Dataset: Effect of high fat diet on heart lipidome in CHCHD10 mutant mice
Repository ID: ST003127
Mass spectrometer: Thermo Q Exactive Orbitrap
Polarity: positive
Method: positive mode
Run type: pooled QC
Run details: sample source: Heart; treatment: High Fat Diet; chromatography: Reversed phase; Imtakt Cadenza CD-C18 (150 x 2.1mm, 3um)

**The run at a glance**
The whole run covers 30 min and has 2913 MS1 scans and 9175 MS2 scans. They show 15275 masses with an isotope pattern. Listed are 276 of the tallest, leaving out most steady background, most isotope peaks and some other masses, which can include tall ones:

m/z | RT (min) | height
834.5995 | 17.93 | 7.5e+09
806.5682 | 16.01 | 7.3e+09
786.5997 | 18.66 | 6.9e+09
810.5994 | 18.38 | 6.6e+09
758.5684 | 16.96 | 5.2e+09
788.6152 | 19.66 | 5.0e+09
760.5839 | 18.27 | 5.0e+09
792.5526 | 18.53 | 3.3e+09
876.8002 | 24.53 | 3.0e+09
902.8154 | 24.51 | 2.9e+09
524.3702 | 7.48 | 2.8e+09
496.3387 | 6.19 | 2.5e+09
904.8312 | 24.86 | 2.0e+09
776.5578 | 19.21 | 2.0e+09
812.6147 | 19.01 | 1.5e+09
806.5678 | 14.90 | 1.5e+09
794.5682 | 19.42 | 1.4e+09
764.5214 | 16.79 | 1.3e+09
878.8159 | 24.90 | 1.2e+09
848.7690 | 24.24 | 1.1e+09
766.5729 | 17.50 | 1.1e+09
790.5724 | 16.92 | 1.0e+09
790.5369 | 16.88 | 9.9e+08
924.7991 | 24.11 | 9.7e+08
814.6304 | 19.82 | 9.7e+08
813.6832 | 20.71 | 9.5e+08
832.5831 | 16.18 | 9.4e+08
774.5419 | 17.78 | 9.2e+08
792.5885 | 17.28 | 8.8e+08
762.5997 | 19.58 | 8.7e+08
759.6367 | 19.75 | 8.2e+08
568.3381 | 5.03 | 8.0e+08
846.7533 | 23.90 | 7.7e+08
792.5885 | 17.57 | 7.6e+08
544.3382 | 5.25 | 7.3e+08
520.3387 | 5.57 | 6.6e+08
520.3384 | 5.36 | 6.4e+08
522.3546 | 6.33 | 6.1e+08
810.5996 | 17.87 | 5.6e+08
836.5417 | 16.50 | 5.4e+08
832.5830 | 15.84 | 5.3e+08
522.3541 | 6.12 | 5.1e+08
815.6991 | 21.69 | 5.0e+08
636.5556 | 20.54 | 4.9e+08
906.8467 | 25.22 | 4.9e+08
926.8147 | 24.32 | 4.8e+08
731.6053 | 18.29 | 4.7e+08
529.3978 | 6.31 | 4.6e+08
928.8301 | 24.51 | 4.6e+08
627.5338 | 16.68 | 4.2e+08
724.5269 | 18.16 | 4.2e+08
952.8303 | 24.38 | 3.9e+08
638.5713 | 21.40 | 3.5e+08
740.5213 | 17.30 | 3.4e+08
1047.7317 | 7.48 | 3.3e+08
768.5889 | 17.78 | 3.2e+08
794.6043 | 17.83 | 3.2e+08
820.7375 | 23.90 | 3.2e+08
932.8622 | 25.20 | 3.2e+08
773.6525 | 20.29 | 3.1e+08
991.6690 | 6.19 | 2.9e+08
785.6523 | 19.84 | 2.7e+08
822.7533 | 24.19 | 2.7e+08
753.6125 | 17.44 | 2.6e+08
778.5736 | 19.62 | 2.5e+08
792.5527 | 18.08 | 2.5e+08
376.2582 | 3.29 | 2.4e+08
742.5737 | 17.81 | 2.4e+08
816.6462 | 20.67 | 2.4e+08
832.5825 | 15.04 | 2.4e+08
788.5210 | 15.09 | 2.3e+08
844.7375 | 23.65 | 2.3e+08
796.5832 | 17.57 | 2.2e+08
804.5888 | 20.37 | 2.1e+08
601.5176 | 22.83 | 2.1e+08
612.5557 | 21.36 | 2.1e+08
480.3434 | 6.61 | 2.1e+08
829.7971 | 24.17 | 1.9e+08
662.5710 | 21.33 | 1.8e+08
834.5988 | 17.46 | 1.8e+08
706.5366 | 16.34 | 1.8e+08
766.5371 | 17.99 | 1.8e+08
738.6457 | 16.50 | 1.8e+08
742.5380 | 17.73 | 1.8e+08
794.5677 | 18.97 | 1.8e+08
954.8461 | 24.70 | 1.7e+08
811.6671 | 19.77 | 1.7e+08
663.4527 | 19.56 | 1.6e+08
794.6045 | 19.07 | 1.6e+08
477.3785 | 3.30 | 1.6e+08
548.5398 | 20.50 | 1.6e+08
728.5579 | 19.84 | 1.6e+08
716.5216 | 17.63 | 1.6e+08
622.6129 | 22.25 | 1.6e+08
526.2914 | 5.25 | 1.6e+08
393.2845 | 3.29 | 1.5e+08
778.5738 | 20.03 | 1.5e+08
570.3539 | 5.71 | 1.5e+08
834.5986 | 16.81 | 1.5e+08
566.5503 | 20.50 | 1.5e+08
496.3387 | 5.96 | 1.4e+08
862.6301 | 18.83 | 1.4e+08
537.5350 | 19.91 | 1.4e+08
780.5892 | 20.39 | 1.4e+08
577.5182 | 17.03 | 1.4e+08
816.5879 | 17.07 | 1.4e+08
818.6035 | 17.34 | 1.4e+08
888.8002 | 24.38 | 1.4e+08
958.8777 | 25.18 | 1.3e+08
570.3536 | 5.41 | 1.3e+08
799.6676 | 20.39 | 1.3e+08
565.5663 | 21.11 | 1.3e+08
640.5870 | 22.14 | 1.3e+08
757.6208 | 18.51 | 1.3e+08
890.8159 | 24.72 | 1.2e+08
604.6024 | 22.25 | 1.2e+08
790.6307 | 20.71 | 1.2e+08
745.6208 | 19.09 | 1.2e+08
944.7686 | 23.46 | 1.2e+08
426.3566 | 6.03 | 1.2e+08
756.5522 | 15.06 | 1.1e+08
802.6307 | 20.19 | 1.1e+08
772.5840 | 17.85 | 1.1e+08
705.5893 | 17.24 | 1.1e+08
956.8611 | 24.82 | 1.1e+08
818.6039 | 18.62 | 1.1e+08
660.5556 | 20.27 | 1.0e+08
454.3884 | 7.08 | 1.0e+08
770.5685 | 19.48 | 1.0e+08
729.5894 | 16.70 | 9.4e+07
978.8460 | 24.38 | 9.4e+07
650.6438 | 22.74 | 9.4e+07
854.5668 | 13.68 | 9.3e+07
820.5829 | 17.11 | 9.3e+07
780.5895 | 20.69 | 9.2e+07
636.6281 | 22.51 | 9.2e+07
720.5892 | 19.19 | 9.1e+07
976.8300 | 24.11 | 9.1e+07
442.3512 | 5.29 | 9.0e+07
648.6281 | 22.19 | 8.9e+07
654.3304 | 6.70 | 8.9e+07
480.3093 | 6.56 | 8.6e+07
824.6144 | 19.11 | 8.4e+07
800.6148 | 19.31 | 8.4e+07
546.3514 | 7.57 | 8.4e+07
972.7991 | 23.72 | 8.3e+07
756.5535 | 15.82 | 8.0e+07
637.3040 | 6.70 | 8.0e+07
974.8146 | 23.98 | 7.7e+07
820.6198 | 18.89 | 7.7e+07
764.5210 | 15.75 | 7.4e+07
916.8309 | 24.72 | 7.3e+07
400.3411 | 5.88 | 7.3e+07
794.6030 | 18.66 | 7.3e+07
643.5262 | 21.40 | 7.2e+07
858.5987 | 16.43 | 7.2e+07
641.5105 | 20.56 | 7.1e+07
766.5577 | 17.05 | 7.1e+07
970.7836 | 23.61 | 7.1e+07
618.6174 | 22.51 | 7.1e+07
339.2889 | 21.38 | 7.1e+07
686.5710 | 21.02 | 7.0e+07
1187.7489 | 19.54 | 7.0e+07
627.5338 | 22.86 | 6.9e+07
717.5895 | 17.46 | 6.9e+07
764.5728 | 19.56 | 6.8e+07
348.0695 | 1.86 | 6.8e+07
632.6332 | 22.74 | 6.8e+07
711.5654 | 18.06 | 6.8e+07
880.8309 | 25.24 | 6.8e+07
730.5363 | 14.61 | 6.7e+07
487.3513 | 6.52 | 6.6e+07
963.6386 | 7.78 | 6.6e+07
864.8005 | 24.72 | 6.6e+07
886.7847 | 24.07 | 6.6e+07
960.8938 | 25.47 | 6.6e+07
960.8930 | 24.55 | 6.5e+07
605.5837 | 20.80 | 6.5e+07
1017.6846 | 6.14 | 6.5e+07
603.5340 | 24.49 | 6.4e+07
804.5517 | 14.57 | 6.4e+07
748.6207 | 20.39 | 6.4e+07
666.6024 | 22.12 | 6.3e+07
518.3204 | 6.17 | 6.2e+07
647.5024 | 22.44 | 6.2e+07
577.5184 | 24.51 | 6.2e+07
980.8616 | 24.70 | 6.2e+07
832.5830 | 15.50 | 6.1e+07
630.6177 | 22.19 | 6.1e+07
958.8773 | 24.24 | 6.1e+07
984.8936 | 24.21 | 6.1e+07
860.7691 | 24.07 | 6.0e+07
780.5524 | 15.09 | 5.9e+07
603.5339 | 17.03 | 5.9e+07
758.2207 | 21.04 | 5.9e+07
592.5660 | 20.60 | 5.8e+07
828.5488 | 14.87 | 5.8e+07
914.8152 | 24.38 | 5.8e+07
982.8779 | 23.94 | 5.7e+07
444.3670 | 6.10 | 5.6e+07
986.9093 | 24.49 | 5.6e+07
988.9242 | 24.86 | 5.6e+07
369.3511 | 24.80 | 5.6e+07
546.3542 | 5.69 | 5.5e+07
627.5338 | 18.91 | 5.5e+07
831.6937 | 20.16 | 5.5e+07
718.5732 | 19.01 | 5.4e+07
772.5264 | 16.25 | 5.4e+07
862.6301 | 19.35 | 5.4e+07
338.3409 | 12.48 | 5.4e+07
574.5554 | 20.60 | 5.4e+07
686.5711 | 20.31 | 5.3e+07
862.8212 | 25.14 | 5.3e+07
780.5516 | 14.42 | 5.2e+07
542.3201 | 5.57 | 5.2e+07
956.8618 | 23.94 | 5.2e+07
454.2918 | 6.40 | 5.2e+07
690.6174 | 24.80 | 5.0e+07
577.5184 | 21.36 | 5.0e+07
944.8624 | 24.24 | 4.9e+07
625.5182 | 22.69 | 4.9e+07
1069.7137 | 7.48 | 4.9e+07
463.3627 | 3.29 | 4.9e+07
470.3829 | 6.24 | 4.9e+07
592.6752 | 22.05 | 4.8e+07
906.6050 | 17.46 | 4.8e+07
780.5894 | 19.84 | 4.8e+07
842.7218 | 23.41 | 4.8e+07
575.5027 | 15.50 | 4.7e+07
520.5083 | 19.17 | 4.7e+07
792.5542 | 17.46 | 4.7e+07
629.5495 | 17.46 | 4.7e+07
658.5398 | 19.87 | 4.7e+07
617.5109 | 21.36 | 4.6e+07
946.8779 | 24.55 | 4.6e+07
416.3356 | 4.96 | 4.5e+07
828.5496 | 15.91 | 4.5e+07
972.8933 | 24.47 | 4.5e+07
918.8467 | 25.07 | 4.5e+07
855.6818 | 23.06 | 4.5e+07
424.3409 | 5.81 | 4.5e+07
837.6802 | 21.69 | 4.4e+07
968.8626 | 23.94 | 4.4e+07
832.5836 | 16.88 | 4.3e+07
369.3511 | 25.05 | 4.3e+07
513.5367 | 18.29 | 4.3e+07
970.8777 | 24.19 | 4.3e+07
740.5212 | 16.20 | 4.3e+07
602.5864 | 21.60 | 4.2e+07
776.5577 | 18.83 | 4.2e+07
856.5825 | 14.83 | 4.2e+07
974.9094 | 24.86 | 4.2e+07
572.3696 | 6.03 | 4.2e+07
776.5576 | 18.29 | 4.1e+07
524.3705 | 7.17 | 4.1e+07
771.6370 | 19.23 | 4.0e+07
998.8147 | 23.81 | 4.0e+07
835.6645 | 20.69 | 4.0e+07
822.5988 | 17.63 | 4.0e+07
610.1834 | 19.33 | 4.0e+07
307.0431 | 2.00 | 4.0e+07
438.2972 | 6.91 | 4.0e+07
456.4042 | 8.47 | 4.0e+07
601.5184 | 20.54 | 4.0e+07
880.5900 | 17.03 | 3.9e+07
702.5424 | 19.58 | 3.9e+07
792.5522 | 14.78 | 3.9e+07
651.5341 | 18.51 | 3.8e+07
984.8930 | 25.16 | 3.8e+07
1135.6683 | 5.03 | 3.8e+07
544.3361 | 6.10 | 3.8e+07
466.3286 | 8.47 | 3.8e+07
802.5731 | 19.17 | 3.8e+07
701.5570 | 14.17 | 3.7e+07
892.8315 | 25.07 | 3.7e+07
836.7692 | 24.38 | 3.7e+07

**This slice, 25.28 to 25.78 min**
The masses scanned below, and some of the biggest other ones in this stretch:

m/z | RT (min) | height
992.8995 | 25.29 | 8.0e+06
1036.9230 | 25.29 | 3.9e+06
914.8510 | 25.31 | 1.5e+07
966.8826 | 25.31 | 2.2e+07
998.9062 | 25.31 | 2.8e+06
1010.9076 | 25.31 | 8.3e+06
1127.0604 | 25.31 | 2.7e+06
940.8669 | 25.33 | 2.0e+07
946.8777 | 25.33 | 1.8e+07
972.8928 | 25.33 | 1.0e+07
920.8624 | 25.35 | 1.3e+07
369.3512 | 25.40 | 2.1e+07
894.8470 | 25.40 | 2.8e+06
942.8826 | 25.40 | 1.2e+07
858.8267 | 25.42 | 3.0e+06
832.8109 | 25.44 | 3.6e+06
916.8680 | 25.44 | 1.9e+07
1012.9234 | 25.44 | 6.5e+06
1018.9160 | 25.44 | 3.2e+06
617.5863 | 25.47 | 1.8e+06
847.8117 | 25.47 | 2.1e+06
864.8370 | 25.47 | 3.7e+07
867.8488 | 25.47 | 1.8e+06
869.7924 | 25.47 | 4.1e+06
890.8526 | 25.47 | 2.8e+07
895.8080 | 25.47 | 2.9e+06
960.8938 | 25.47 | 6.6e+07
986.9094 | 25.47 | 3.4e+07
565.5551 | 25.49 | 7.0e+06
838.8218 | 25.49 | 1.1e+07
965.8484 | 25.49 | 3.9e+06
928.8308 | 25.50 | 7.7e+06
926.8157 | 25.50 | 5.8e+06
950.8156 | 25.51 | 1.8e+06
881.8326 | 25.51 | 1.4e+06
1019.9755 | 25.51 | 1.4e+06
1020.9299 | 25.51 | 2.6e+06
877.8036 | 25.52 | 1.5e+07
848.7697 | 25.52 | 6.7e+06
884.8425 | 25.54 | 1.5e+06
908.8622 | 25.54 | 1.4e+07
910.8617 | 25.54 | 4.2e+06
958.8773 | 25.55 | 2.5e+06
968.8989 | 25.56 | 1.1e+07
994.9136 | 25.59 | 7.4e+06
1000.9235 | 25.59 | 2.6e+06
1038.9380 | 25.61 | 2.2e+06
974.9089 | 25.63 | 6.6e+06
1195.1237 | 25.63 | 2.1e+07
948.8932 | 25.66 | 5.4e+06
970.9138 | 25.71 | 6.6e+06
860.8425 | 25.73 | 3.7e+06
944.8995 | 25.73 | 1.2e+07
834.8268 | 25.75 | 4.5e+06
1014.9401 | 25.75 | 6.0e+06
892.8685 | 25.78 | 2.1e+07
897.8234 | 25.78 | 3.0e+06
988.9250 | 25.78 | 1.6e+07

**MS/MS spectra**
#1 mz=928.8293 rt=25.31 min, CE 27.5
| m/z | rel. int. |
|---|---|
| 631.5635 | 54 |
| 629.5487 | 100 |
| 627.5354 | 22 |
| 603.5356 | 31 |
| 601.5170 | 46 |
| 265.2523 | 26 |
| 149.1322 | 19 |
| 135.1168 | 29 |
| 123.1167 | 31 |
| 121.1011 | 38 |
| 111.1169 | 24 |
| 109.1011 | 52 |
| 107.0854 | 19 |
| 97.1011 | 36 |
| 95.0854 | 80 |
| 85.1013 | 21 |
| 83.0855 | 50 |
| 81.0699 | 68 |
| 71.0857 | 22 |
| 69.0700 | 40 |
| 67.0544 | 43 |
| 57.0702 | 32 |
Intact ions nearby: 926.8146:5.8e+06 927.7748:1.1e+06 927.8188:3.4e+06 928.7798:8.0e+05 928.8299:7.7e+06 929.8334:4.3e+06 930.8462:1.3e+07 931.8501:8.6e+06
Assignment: Level 3: TG 56:4 | C59H106O6 | [M+NH4]+.
Peak formulas, by exact mass:
  57.0702 C4H9+
  67.0544 C5H7+
  69.0700 C5H9+
  71.0857 C5H11+
  81.0699 C6H9+
  83.0855 C6H11+
  85.1013 C6H13+
  95.0854 C7H11+
  97.1011 C7H13+
  107.0854 C8H11+
  109.1011 C8H13+
  111.1169 C8H15+
  121.1011 C9H13+
  123.1167 C9H15+
  135.1168 C10H15+
  149.1322 C11H17+
  265.2523 C18H33O+
  601.5170 C39H69O4+
  603.5356 C39H71O4+
  627.5354 C41H71O4+
  629.5487 C41H73O4+
  631.5635 C41H75O4+

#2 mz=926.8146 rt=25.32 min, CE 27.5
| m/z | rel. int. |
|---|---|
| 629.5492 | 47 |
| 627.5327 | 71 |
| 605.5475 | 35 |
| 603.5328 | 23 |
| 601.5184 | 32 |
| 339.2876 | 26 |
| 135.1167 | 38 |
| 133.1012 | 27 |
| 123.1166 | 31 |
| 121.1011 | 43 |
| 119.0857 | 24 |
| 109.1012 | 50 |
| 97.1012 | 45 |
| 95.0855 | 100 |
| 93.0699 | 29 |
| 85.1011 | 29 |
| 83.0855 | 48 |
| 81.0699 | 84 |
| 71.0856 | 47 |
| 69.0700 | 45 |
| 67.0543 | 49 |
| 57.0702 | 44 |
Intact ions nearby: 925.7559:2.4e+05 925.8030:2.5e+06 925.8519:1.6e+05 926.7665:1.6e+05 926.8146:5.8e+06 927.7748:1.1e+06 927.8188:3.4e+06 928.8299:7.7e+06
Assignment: Ion formula C57H109NNaO6+; adduct and structure open. This ion alone may not settle the call. (p = 0.96).
Peak formulas, by exact mass:
  57.0702 C4H9+
  67.0543 C5H7+
  69.0700 C5H9+
  71.0856 C5H11+
  81.0699 C6H9+
  83.0855 C6H11+
  85.1011 C6H13+
  93.0699 C7H9+
  95.0855 C7H11+
  97.1012 C7H13+
  109.1012 C8H13+
  119.0857 C9H11+
  121.1011 C9H13+
  123.1166 C9H15+
  133.1012 C10H13+
  135.1167 C10H15+
  339.2876 C19H40NaO3+
  627.5327 C39H72NaO4+

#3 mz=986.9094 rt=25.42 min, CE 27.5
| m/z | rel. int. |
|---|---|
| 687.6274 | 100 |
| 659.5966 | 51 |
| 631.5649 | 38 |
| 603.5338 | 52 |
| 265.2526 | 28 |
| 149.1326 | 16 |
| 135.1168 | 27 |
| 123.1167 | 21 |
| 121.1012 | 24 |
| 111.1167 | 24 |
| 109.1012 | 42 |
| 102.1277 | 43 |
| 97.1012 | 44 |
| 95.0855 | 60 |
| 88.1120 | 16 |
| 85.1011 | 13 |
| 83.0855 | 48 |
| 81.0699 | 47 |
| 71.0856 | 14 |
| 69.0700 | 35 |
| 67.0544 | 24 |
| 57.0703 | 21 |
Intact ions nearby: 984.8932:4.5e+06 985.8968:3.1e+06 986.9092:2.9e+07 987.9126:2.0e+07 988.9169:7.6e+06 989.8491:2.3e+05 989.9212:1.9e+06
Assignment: Ion formula C63H120NO6+; adduct and structure open. (p = 1.00). Likely class: Glycerolipids.
Peak formulas, by exact mass:
  57.0703 C4H9+
  67.0544 C5H7+
  69.0700 C5H9+
  71.0856 C5H11+
  81.0699 C6H9+
  83.0855 C6H11+
  85.1011 C6H13+
  95.0855 C7H11+
  97.1012 C7H13+
  109.1012 C8H13+
  111.1167 C8H15+
  121.1012 C9H13+
  123.1167 C9H15+
  135.1168 C10H15+
  149.1326 C11H17+
  265.2526 C18H33O+
  603.5338 C39H71O4+
  631.5649 C41H75O4+
  659.5966 C43H79O4+
  687.6274 C45H83O4+

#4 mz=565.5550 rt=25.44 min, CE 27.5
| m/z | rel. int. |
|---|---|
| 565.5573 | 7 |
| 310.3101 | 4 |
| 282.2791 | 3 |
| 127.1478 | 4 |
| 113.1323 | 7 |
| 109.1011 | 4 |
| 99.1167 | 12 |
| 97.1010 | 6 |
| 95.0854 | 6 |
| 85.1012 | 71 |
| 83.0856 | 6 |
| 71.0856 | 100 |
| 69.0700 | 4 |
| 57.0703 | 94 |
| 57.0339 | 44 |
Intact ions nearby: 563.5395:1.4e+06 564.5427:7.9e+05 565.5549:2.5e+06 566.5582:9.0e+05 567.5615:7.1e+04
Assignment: Formula candidates: C37H73O3+, score 0.90. The first would be C37H72O3 as [M+H]+. Assuming C37H73O3+: peaks explained: 113.1323 C8H17+, 99.1167 C7H15+, 97.1010 C7H13+, 95.0854 C7H11+, 85.1012 C6H13+, 83.0856 C6H11+, 71.0856 C5H11+, 57.0703 C4H9+, 57.0339 C3H5O+. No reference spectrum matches.

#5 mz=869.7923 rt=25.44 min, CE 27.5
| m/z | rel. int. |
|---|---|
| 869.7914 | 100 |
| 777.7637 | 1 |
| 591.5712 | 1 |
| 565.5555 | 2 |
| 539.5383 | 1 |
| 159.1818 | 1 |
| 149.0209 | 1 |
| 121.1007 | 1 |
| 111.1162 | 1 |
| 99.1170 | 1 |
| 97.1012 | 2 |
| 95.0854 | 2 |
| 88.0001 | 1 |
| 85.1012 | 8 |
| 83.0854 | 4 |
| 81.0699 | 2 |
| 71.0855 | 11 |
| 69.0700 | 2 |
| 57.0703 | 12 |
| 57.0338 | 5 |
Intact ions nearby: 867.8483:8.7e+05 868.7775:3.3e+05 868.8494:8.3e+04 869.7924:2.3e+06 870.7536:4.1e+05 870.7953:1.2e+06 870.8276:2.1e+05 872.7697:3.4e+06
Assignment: Ion formula probably C55H106NaO5+.
Peak formulas, by exact mass:
  57.0338 C3H5O+
  57.0703 C4H9+
  69.0700 C5H9+
  71.0855 C5H11+
  81.0699 C6H9+
  83.0854 C6H11+
  85.1012 C6H13+
  95.0854 C7H11+
  97.1012 C7H13+
  99.1170 C7H15+
  111.1162 C8H15+
  121.1007 C9H13+
  149.0209 C6H6NaO3+
  539.5383 C35H71O3+
  565.5555 C37H73O3+
  591.5712 C39H75O3+
  869.7914 C55H106NaO5+ (precursor)

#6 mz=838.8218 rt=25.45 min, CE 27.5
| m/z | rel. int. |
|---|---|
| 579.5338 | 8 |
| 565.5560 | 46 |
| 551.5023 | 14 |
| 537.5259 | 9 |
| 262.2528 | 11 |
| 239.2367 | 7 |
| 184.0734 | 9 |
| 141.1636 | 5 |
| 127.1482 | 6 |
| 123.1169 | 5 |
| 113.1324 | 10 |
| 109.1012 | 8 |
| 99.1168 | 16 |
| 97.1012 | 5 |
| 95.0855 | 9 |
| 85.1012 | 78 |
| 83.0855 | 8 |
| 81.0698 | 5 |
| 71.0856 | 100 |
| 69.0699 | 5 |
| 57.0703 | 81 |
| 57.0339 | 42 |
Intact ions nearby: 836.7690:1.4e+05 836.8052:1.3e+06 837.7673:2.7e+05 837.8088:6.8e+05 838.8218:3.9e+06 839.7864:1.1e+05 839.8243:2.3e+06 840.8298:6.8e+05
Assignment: Ion formula probably C53H108NO5+.
Peak formulas, by exact mass:
  57.0339 C3H5O+
  57.0703 C4H9+
  69.0699 C5H9+
  71.0856 C5H11+
  81.0698 C6H9+
  83.0855 C6H11+
  85.1012 C6H13+
  95.0855 C7H11+
  97.1012 C7H13+
  99.1168 C7H15+
  109.1012 C8H13+
  113.1324 C8H17+
  123.1169 C9H15+
  127.1482 C9H19+
  141.1636 C10H21+
  239.2367 C16H31O+
  262.2528 C18H32N+
  537.5259 C35H69O3+
  565.5560 C37H73O3+

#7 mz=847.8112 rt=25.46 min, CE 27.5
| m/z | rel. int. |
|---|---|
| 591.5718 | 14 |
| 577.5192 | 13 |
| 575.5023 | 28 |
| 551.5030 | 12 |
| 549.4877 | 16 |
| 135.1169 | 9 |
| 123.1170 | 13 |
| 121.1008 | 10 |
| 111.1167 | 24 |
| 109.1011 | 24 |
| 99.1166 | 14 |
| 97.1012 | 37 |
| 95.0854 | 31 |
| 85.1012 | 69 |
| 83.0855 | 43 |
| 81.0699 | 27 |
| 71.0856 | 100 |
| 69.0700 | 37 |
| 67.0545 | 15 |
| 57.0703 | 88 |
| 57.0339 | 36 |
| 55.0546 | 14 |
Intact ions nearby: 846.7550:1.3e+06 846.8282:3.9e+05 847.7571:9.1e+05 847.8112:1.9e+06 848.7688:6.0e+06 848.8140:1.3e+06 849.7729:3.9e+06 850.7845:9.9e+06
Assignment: Elutes with scan 5, and the two masses fit one molecule, C55H106O5, as [M+Na]+ there and [M+H]+ here. The ion is then C55H107O5+.
Peak formulas, by exact mass:
  55.0546 C4H7+
  57.0339 C3H5O+
  57.0703 C4H9+
  67.0545 C5H7+
  69.0700 C5H9+
  71.0856 C5H11+
  81.0699 C6H9+
  83.0855 C6H11+
  85.1012 C6H13+
  95.0854 C7H11+
  97.1012 C7H13+
  99.1166 C7H15+
  109.1011 C8H13+
  111.1167 C8H15+
  121.1008 C9H13+
  123.1170 C9H15+
  135.1169 C10H15+
  549.4877 C35H65O4+
  551.5030 C35H67O4+
  577.5192 C37H69O4+
  591.5718 C39H75O3+

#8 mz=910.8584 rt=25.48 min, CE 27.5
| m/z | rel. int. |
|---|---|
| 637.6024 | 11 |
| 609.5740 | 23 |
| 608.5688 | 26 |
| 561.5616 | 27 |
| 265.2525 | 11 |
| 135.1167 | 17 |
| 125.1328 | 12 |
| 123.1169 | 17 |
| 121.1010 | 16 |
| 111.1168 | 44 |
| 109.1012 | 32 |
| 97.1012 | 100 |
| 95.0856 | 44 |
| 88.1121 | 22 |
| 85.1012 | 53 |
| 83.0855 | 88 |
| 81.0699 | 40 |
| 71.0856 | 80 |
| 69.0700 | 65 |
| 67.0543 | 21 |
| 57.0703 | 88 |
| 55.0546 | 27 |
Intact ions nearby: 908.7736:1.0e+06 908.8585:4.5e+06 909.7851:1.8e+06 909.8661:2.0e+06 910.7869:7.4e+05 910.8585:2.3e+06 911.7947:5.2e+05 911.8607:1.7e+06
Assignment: Fragments with one fitting formula: 135.1167 C10H15+, 125.1328 C9H17+, 123.1169 C9H15+, 121.1010 C9H13+, 111.1168 C8H15+, 109.1012 C8H13+, 97.1012 C7H13+, 95.0856 C7H11+, 88.1121 C5H14N+, 85.1012 C6H13+, 83.0855 C6H11+, 81.0699 C6H9+, 71.0856 C5H11+, 69.0700 C5H9+, 67.0543 C5H7+, 57.0703 C4H9+, 55.0546 C4H7+. Formula: undetermined. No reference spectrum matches.

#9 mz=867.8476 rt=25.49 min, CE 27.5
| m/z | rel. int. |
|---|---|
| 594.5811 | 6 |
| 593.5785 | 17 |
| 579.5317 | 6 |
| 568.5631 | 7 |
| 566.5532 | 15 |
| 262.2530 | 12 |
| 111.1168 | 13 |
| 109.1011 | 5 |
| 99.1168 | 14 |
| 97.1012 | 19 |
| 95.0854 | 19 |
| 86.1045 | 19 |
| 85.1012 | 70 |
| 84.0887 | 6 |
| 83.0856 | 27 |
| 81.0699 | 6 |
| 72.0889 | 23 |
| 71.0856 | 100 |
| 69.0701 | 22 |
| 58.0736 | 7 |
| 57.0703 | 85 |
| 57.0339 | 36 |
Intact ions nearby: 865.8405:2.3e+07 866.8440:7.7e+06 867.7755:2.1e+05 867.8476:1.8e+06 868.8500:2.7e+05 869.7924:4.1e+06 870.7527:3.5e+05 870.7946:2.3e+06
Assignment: Ion formula probably C54H111N2O5+. This ion alone may not settle the call. (p = 0.75).
Peak formulas, by exact mass:
  57.0339 C3H5O+
  57.0703 C4H9+
  69.0701 C5H9+
  71.0856 C5H11+
  81.0699 C6H9+
  83.0856 C6H11+
  85.1012 C6H13+
  95.0854 C7H11+
  97.1012 C7H13+
  99.1168 C7H15+
  109.1011 C8H13+
  111.1168 C8H15+
  262.2530 C18H32N+

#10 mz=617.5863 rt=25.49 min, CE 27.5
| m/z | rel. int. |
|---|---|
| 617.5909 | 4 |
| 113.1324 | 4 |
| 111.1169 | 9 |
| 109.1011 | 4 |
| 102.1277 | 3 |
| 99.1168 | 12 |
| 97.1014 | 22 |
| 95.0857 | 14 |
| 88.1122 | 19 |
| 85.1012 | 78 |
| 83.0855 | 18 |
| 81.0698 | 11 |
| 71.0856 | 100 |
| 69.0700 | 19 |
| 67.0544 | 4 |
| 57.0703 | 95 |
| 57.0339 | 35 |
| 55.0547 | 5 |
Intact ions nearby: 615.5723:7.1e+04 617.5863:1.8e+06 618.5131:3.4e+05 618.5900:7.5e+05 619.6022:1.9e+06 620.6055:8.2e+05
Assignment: Fragments with one fitting formula: 111.1169 C8H15+, 99.1168 C7H15+, 97.1014 C7H13+, 95.0857 C7H11+, 88.1122 C5H14N+, 85.1012 C6H13+, 83.0855 C6H11+, 81.0698 C6H9+, 71.0856 C5H11+, 69.0700 C5H9+, 57.0703 C4H9+, 57.0339 C3H5O+. Formula: undetermined. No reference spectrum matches.

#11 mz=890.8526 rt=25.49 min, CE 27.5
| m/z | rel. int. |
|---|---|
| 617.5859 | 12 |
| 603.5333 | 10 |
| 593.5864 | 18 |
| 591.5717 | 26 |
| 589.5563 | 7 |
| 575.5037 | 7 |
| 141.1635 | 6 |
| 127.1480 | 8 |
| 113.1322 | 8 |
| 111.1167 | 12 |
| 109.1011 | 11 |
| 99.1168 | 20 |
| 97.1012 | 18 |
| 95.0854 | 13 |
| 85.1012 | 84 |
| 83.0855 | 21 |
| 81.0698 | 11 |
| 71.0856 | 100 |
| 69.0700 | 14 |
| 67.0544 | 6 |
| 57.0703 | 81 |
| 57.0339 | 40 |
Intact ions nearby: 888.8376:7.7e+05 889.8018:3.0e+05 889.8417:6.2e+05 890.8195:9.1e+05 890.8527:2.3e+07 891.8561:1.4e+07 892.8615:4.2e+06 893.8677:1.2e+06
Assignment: Ion formula probably C57H112NO5+.
Peak formulas, by exact mass:
  57.0339 C3H5O+
  57.0703 C4H9+
  67.0544 C5H7+
  69.0700 C5H9+
  71.0856 C5H11+
  81.0698 C6H9+
  83.0855 C6H11+
  85.1012 C6H13+
  95.0854 C7H11+
  97.1012 C7H13+
  99.1168 C7H15+
  109.1011 C8H13+
  111.1167 C8H15+
  113.1322 C8H17+
  127.1480 C9H19+
  141.1635 C10H21+
  589.5563 C39H73O3+
  591.5717 C39H75O3+
  593.5864 C39H77O3+
  617.5859 C41H77O3+

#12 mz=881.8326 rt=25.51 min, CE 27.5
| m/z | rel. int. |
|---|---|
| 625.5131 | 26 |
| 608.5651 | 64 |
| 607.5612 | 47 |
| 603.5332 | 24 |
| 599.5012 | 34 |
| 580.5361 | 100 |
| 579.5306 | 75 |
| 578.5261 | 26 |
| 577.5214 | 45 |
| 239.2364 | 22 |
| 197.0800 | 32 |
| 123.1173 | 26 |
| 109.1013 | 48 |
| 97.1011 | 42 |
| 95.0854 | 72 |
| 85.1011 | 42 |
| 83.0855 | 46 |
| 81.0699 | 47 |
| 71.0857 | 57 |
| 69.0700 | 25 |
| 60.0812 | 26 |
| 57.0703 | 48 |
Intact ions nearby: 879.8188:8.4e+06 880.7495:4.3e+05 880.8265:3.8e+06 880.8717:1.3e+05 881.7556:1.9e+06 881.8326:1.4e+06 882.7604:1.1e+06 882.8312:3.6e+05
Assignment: Ion formula C55H110NO6+; adduct and structure open. (p = 0.98) Likely class: Glycerolipids. What was isolated is the M+1 isotope of that ion. The spectrum may be mixed.

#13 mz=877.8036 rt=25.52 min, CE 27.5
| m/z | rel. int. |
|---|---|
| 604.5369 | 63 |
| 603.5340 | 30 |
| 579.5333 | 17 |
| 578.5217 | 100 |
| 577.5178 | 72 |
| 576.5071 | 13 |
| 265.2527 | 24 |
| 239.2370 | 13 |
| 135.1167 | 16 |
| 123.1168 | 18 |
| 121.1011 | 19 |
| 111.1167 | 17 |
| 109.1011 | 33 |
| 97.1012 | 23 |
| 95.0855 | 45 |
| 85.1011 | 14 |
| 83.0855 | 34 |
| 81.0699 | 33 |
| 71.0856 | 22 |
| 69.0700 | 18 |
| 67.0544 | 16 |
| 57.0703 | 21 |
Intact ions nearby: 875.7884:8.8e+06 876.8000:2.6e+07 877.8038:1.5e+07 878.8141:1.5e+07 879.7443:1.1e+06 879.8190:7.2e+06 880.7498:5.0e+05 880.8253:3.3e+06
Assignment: Ion formula probably C55H106NO6+. (p = 0.87) Likely class: Glycerolipids. What was isolated is the M+1 isotope of that ion.

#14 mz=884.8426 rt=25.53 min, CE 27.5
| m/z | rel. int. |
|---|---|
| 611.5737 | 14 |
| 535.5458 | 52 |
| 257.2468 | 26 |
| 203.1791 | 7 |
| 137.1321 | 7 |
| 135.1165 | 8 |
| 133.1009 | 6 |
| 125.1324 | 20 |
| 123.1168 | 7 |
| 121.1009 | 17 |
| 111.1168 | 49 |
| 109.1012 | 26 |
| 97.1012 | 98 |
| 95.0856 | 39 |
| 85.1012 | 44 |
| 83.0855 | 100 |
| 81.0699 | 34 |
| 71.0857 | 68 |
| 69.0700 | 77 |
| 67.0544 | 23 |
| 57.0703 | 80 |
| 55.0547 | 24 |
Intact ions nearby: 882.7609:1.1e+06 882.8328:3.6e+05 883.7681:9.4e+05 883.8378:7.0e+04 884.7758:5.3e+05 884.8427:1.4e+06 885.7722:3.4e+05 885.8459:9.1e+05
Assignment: Fragments with one fitting formula: 137.1321 C10H17+, 135.1165 C10H15+, 133.1009 C10H13+, 125.1324 C9H17+, 123.1168 C9H15+, 121.1009 C9H13+, 111.1168 C8H15+, 109.1012 C8H13+, 97.1012 C7H13+, 95.0856 C7H11+, 85.1012 C6H13+, 83.0855 C6H11+, 81.0699 C6H9+, 71.0857 C5H11+, 69.0700 C5H9+, 67.0544 C5H7+, 57.0703 C4H9+, 55.0547 C4H7+. Formula: undetermined. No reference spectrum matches.

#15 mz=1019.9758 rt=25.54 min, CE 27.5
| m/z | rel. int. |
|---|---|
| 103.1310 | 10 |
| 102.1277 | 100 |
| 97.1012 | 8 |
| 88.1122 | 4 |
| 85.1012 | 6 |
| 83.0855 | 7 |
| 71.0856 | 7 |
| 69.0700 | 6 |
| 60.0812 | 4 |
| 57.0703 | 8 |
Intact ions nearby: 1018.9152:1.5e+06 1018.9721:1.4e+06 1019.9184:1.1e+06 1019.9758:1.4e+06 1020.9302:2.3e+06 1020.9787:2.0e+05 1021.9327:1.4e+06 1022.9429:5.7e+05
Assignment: Ion formula probably C65H128NO6+. (p = 0.86) Likely class: Glycerolipids. What was isolated is the M+1 isotope of that ion.

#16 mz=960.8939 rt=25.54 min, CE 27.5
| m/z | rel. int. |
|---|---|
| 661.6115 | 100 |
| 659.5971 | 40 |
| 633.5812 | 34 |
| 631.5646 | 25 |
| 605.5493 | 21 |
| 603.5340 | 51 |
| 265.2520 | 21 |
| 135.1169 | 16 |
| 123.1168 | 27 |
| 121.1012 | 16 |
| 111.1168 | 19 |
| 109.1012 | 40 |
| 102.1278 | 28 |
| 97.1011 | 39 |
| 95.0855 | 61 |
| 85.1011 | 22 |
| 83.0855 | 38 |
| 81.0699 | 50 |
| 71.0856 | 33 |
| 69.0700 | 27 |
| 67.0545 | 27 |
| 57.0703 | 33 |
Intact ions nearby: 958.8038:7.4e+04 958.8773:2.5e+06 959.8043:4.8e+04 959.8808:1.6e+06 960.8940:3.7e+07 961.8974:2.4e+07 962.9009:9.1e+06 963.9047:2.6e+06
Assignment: Ion formula C61H118NO6+; adduct and structure open. (p = 1.00). Likely class: Glycerolipids.
Peak formulas, by exact mass:
  57.0703 C4H9+
  67.0545 C5H7+
  69.0700 C5H9+
  71.0856 C5H11+
  81.0699 C6H9+
  83.0855 C6H11+
  85.1011 C6H13+
  95.0855 C7H11+
  97.1011 C7H13+
  109.1012 C8H13+
  111.1168 C8H15+
  121.1012 C9H13+
  123.1168 C9H15+
  135.1169 C10H15+
  265.2520 C18H33O+
  603.5340 C39H71O4+
  605.5493 C39H73O4+
  631.5646 C41H75O4+
  633.5812 C41H77O4+
  659.5971 C43H79O4+
  661.6115 C43H81O4+

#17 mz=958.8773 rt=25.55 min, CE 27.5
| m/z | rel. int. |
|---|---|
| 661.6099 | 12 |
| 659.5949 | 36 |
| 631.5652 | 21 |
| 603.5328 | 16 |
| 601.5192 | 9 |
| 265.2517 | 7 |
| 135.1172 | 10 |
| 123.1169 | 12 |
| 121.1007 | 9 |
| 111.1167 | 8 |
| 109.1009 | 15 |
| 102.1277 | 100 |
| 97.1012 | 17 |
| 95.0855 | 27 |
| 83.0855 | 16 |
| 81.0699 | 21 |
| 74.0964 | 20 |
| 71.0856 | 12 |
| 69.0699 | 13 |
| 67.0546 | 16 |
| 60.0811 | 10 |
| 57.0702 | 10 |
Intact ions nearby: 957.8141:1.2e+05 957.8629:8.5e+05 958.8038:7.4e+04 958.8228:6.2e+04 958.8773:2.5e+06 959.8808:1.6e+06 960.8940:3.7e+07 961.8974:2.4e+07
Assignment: Ion formula C61H116NO6+; adduct and structure open. (p = 0.97). Likely class: Glycerolipids.
Peak formulas, by exact mass:
  57.0702 C4H9+
  67.0546 C5H7+
  69.0699 C5H9+
  71.0856 C5H11+
  81.0699 C6H9+
  83.0855 C6H11+
  95.0855 C7H11+
  97.1012 C7H13+
  109.1009 C8H13+
  111.1167 C8H15+
  121.1007 C9H13+
  123.1169 C9H15+
  135.1172 C10H15+
  265.2517 C18H33O+
  601.5192 C39H69O4+
  603.5328 C39H71O4+
  631.5652 C41H75O4+
  659.5949 C43H79O4+
  661.6099 C43H81O4+

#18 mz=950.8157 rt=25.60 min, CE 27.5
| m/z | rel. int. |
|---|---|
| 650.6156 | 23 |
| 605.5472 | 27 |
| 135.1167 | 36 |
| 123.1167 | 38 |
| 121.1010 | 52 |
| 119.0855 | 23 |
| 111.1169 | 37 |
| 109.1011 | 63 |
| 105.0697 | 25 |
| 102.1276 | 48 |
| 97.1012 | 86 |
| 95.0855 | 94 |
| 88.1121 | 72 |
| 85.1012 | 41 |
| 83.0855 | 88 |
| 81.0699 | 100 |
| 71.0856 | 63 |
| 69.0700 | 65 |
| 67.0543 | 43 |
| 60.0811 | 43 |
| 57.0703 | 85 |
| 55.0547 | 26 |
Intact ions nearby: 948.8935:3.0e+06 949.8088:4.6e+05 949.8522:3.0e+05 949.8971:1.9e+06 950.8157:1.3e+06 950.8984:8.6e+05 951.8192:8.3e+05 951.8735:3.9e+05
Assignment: Ion formula C61H108NO6+; adduct and structure open. (p = 1.00). Likely class: Glycerolipids.
Peak formulas, by exact mass:
  55.0547 C4H7+
  57.0703 C4H9+
  67.0543 C5H7+
  69.0700 C5H9+
  71.0856 C5H11+
  81.0699 C6H9+
  83.0855 C6H11+
  85.1012 C6H13+
  95.0855 C7H11+
  97.1012 C7H13+
  105.0697 C8H9+
  109.1011 C8H13+
  111.1169 C8H15+
  119.0855 C9H11+
  121.1010 C9H13+
  123.1167 C9H15+
  135.1167 C10H15+
  605.5472 C39H73O4+

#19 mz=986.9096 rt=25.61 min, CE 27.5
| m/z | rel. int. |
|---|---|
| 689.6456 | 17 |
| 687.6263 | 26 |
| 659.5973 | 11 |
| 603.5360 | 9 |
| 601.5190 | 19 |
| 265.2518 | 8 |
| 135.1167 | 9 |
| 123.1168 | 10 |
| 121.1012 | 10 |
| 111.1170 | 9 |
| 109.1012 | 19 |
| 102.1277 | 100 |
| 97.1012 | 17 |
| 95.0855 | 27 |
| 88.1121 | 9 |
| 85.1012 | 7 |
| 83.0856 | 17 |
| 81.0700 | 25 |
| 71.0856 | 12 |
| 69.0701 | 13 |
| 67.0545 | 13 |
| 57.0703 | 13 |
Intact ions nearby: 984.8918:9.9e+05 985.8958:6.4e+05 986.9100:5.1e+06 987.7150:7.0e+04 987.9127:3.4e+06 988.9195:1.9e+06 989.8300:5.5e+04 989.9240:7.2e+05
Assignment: Ion formula C63H120NO6+; adduct and structure open. (p = 1.00). Likely class: Glycerolipids.
Peak formulas, by exact mass:
  57.0703 C4H9+
  67.0545 C5H7+
  69.0701 C5H9+
  71.0856 C5H11+
  81.0700 C6H9+
  83.0856 C6H11+
  85.1012 C6H13+
  95.0855 C7H11+
  97.1012 C7H13+
  109.1012 C8H13+
  111.1170 C8H15+
  121.1012 C9H13+
  123.1168 C9H15+
  135.1167 C10H15+
  265.2518 C18H33O+
  601.5190 C39H69O4+
  603.5360 C39H71O4+
  659.5973 C43H79O4+
  687.6263 C45H83O4+
  689.6456 C45H85O4+

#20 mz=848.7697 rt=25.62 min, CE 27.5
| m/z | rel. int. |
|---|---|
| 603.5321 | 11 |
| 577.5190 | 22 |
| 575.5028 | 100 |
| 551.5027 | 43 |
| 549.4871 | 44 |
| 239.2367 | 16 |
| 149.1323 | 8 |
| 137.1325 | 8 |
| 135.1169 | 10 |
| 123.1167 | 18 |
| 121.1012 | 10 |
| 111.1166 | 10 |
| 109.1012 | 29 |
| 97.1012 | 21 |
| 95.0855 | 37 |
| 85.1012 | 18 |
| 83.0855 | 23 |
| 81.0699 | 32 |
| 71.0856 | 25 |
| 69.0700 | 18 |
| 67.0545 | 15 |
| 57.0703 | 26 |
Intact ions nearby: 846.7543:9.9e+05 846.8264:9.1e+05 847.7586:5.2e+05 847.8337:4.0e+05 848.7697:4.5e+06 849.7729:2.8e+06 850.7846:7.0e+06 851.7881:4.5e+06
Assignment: [M+NH4]+ of TG 50:2, C53H98O6 (rule-based lipid annotation).
Peak formulas, by exact mass:
  57.0703 C4H9+
  67.0545 C5H7+
  69.0700 C5H9+
  71.0856 C5H11+
  81.0699 C6H9+
  83.0855 C6H11+
  85.1012 C6H13+
  95.0855 C7H11+
  97.1012 C7H13+
  109.1012 C8H13+
  111.1166 C8H15+
  121.1012 C9H13+
  123.1167 C9H15+
  135.1169 C10H15+
  137.1325 C10H17+
  149.1323 C11H17+
  239.2367 C16H31O+
  549.4871 C35H65O4+
  551.5027 C35H67O4+
  575.5028 C37H67O4+
  577.5190 C37H69O4+
  603.5321 C39H71O4+

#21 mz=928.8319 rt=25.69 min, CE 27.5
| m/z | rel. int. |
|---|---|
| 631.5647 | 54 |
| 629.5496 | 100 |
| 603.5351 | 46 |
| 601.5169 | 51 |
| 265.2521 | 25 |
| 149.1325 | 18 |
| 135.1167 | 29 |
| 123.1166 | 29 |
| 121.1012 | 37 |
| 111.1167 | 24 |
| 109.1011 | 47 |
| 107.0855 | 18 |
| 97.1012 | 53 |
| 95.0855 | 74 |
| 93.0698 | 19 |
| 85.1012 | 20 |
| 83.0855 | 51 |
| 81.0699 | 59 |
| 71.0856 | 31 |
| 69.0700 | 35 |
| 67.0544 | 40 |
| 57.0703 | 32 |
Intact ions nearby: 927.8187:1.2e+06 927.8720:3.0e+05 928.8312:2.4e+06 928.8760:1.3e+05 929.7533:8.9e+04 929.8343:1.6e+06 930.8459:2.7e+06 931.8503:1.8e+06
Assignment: [M+NH4]+ of TG 56:4, C59H106O6 (rule-based lipid annotation).
Peak formulas, by exact mass:
  57.0703 C4H9+
  67.0544 C5H7+
  69.0700 C5H9+
  71.0856 C5H11+
  81.0699 C6H9+
  83.0855 C6H11+
  85.1012 C6H13+
  93.0698 C7H9+
  95.0855 C7H11+
  97.1012 C7H13+
  107.0855 C8H11+
  109.1011 C8H13+
  111.1167 C8H15+
  121.1012 C9H13+
  123.1166 C9H15+
  135.1167 C10H15+
  149.1325 C11H17+
  265.2521 C18H33O+
  601.5169 C39H69O4+
  603.5351 C39H71O4+
  629.5496 C41H73O4+
  631.5647 C41H75O4+

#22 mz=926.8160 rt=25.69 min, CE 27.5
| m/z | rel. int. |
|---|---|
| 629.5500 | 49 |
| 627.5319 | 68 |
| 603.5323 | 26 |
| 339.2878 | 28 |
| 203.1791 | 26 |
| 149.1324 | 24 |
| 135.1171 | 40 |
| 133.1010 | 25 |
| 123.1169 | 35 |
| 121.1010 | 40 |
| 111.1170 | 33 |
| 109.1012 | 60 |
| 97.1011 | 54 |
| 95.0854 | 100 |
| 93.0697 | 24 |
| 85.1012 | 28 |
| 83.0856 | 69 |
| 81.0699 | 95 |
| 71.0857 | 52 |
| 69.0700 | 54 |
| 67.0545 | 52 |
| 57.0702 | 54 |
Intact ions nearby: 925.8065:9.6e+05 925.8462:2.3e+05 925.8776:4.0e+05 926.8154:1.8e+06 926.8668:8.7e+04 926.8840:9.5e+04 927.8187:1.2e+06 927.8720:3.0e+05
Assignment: Lipid: TG 56:5 (C59H104O6, [M+NH4]+). Only the total of carbons and double bonds is known.
Peak formulas, by exact mass:
  57.0702 C4H9+
  67.0545 C5H7+
  69.0700 C5H9+
  71.0857 C5H11+
  81.0699 C6H9+
  83.0856 C6H11+
  85.1012 C6H13+
  93.0697 C7H9+
  95.0854 C7H11+
  97.1011 C7H13+
  109.1012 C8H13+
  111.1170 C8H15+
  121.1010 C9H13+
  123.1169 C9H15+
  133.1010 C10H13+
  135.1171 C10H15+
  149.1324 C11H17+
  203.1791 C15H23+
  339.2878 C21H39O3+
  603.5323 C39H71O4+
  627.5319 C41H71O4+
  629.5500 C41H73O4+

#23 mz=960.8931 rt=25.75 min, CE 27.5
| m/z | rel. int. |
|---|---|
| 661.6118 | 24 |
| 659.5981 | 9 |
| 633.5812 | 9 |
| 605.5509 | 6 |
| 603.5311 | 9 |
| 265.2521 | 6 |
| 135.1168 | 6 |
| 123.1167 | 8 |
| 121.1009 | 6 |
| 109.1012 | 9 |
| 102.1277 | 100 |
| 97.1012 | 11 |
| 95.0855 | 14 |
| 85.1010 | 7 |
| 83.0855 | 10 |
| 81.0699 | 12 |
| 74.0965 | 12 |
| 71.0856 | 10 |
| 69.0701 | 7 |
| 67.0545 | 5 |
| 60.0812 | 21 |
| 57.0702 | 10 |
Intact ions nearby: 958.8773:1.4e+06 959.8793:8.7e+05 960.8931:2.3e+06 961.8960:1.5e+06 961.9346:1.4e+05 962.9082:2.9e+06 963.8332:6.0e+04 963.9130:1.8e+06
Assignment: Ion formula C61H118NO6+; adduct and structure open. (p = 0.99). Likely class: Glycerolipids.
Peak formulas, by exact mass:
  57.0702 C4H9+
  67.0545 C5H7+
  69.0701 C5H9+
  71.0856 C5H11+
  81.0699 C6H9+
  83.0855 C6H11+
  85.1010 C6H13+
  95.0855 C7H11+
  97.1012 C7H13+
  109.1012 C8H13+
  121.1009 C9H13+
  123.1167 C9H15+
  135.1168 C10H15+
  265.2521 C18H33O+
  605.5509 C39H73O4+
  633.5812 C41H77O4+
  659.5981 C43H79O4+
  661.6118 C43H81O4+

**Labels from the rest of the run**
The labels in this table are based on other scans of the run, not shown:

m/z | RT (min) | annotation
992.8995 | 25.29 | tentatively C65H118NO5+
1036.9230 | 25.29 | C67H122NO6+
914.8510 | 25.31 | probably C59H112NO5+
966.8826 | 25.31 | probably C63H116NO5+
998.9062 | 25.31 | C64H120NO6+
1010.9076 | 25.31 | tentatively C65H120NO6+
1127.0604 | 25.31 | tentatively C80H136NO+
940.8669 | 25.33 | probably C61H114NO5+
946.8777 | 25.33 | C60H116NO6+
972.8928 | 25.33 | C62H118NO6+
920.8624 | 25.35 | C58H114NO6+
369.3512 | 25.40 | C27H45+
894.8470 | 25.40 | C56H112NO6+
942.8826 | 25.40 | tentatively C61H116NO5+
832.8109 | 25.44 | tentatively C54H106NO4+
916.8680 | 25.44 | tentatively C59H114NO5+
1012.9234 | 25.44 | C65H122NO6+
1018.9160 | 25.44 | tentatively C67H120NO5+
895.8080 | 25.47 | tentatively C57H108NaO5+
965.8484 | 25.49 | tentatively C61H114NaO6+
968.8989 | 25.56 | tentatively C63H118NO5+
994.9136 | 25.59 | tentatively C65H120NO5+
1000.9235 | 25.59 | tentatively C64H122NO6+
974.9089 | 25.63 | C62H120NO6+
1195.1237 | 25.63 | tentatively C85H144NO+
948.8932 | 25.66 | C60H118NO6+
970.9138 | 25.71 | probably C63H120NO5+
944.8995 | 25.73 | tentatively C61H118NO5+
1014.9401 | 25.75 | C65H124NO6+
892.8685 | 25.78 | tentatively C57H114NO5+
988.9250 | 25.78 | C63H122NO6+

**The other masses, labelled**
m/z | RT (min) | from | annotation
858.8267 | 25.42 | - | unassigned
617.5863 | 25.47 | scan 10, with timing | probably an in-source fragment of the molecule that gives 890.8526 (tentatively C57H112NO5+)
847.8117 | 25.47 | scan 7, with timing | probably [M+H]+ of the molecule that gives 869.7924 (tentatively C55H106O5)
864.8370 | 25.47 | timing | probably [M+NH4]+ of the molecule that gives 869.7924 (tentatively C55H106O5)
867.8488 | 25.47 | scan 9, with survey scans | probably an isotope peak of 864.8370, and not the ion that its scan alone suggests
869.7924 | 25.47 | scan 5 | tentatively C55H106NaO5+, which with 847.8117 and 864.8370 fits [M+Na]+ of C55H106O5
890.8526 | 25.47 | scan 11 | tentatively C57H112NO5+
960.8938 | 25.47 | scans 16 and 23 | C61H118NO6+
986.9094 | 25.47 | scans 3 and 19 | C63H120NO6+
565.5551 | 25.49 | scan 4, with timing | probably an in-source fragment of the molecule that gives 838.8218 (tentatively C53H108NO5+)
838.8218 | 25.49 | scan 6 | tentatively C53H108NO5+
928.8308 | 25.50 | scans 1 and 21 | TG 56:4, C59H106O6 [M+NH4]+
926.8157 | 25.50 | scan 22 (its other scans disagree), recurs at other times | TG 56:5, C59H104O6 [M+NH4]+ (perhaps background, or a peak's tail)
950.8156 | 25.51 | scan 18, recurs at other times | C61H108NO6+ (perhaps background, or a peak's tail)
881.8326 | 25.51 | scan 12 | perhaps an isotope peak of C55H110NO6+
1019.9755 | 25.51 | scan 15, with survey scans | probably an isotope peak of 1018.9717
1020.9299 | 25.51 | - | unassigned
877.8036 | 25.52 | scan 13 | perhaps an isotope peak of C55H106NO6+
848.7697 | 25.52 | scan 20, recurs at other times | TG 50:2, C53H98O6 [M+NH4]+ (perhaps background, or a peak's tail)
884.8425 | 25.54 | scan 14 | unassigned
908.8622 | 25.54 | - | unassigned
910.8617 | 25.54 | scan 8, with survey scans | probably an isotope peak of 908.8622
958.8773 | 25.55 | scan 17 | C61H116NO6+
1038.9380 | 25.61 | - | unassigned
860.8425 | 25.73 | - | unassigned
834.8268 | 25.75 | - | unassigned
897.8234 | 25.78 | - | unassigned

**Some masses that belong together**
- At 25.47 min, 3 masses probably come from one molecule, C55H106O5: 869.7924 [M+Na]+, 847.8117 [M+H]+ and 864.8370 [M+NH4]+.